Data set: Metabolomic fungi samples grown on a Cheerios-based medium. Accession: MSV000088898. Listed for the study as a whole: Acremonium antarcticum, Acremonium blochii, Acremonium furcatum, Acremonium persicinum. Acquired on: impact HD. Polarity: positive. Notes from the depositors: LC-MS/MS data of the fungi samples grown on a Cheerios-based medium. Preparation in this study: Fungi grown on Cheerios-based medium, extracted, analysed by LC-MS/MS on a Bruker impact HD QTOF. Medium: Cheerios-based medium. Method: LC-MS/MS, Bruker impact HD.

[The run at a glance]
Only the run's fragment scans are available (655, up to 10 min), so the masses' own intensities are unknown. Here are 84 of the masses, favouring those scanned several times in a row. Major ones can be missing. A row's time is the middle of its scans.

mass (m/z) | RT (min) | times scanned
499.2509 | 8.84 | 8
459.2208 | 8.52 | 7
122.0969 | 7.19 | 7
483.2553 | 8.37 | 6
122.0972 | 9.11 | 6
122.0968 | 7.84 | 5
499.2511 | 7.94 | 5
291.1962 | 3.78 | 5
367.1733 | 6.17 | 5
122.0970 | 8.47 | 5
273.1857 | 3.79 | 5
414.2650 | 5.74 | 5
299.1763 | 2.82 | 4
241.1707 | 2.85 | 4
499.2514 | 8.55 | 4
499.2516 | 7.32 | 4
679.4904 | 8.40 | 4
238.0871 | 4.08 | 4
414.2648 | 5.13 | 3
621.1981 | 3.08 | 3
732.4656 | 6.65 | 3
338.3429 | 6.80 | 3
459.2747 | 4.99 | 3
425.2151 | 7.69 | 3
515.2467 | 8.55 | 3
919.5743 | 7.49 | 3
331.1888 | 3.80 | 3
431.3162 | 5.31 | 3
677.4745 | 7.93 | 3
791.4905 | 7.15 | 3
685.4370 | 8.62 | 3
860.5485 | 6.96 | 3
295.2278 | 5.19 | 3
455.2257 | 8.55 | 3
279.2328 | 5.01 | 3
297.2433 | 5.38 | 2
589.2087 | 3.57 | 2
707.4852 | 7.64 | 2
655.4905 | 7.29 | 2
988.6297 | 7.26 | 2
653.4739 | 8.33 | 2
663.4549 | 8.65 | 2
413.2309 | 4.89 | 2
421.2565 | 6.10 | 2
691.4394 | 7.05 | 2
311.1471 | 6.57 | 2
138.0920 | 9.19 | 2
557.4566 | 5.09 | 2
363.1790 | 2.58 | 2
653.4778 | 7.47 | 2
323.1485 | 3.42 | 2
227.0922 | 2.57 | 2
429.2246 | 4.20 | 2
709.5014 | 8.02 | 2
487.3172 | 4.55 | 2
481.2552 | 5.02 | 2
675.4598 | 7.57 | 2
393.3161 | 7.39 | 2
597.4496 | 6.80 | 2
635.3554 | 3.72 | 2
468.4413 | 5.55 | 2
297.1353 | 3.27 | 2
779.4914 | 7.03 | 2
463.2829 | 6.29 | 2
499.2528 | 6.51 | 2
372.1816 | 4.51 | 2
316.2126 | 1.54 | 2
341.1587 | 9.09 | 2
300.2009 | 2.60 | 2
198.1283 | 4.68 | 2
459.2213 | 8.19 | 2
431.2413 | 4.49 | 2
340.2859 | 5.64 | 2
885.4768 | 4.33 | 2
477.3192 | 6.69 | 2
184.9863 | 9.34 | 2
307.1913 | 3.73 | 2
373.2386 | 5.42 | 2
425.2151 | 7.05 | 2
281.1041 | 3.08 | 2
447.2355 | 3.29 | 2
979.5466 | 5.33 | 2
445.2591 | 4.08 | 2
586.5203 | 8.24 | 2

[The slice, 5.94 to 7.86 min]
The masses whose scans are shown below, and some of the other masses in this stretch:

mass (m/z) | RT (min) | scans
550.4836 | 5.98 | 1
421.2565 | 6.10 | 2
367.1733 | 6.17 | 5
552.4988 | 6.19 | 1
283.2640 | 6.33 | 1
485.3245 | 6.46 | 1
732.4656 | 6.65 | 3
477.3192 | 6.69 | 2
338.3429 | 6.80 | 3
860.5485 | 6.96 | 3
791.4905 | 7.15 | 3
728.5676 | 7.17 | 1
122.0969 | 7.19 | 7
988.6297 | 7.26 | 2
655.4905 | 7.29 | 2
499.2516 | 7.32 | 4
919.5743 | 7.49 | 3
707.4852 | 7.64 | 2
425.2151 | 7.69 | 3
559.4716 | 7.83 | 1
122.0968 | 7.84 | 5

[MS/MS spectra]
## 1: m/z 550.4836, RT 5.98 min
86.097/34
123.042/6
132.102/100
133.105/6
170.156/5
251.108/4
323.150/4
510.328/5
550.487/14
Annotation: By mass alone: 132.102 C6H14NO2+, 86.097 C5H12N+. Ranked ion formulas (unconfirmed): C34H64NO4+, score 0.55.

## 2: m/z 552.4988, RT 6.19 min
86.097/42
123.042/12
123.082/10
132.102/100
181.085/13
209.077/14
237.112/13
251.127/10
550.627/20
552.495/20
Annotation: By mass alone: 132.102 C6H14NO2+, 86.097 C5H12N+.

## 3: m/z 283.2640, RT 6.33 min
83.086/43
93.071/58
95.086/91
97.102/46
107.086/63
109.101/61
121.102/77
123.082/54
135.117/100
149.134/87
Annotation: The ion is C18H35O2+.
Annotated peaks: 83.086: C6H11+; 93.071: C7H9+; 95.086: C7H11+ (loss of C11H24O2); 97.102: C7H13+ (loss of C11H22O2); 107.086: C8H11+; 109.101: C8H13+ (loss of C10H22O2); 121.102: C9H13+; 123.082: C8H11O+; 135.117: C10H15+; 149.134: C11H17+

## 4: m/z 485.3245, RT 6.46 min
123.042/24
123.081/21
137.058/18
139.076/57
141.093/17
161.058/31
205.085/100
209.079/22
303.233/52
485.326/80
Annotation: By mass alone: 123.081 C8H11O+.

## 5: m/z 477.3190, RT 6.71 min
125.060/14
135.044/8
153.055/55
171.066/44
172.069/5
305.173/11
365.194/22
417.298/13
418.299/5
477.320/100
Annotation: Ion C26H46NaO6+, likely [M+Na]+ of C26H46O6; structure open.
Annotated peaks: 125.060: C7H9O2+; 135.044: C8H7O2+; 153.055: C8H9O3+; 171.066: C8H11O4+; 305.173: C16H26NaO4+ (loss of C10H20O2); 365.194: C18H30NaO6+ (loss of C8H16); 477.320: precursor
Ranked candidates for C26H46O6 [M+Na]+: CCCCC(CC)COC(=O)C1CCC(OC(C)=O)CC1C(=O)OCC(CC)CCCC (in silico) 0.06; CCCCC(CC)COC(=O)C1CC(OC(C)=O)CC(C(=O)OCC(CC)CCCC)C1 (in silico) 0.04; not listed 0.90

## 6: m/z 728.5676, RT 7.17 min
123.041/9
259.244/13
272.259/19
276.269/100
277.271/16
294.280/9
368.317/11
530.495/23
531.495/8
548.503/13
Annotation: Ion C41H78NO9+, likely [M+H]+ of C41H77NO9; structure open. Class: Sphingolipids.
Annotated peaks: 259.244: C19H31+; 276.269: C19H34N+; 294.280: C19H36NO+; 368.317: C22H42NO3+; 530.495: C35H64NO2+ (loss of C6H14O7)

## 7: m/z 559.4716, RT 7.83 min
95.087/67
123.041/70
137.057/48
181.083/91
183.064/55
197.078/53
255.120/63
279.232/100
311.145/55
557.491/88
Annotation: Best ion formula, uncertain: C36H63O4+. This scan alone may not settle the call. Much of the strong signal is not assigned to this ion.

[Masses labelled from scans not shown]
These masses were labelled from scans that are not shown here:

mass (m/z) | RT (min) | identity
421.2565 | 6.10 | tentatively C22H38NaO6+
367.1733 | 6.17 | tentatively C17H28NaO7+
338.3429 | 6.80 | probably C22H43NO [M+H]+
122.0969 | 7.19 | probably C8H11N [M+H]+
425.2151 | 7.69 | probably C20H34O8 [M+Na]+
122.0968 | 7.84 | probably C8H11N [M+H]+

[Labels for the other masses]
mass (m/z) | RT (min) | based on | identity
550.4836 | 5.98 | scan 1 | unlabelled
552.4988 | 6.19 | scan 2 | unlabelled
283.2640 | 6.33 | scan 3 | C18H35O2+
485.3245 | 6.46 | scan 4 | unlabelled
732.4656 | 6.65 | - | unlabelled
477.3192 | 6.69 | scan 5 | probably C26H46O6 [M+Na]+
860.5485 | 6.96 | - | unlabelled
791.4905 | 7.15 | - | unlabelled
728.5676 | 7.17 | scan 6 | probably C41H77NO9 [M+H]+
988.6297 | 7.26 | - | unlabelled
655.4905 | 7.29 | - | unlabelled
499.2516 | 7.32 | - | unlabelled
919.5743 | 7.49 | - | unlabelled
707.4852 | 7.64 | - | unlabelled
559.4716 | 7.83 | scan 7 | tentatively C36H63O4+ (the spectrum may be mixed)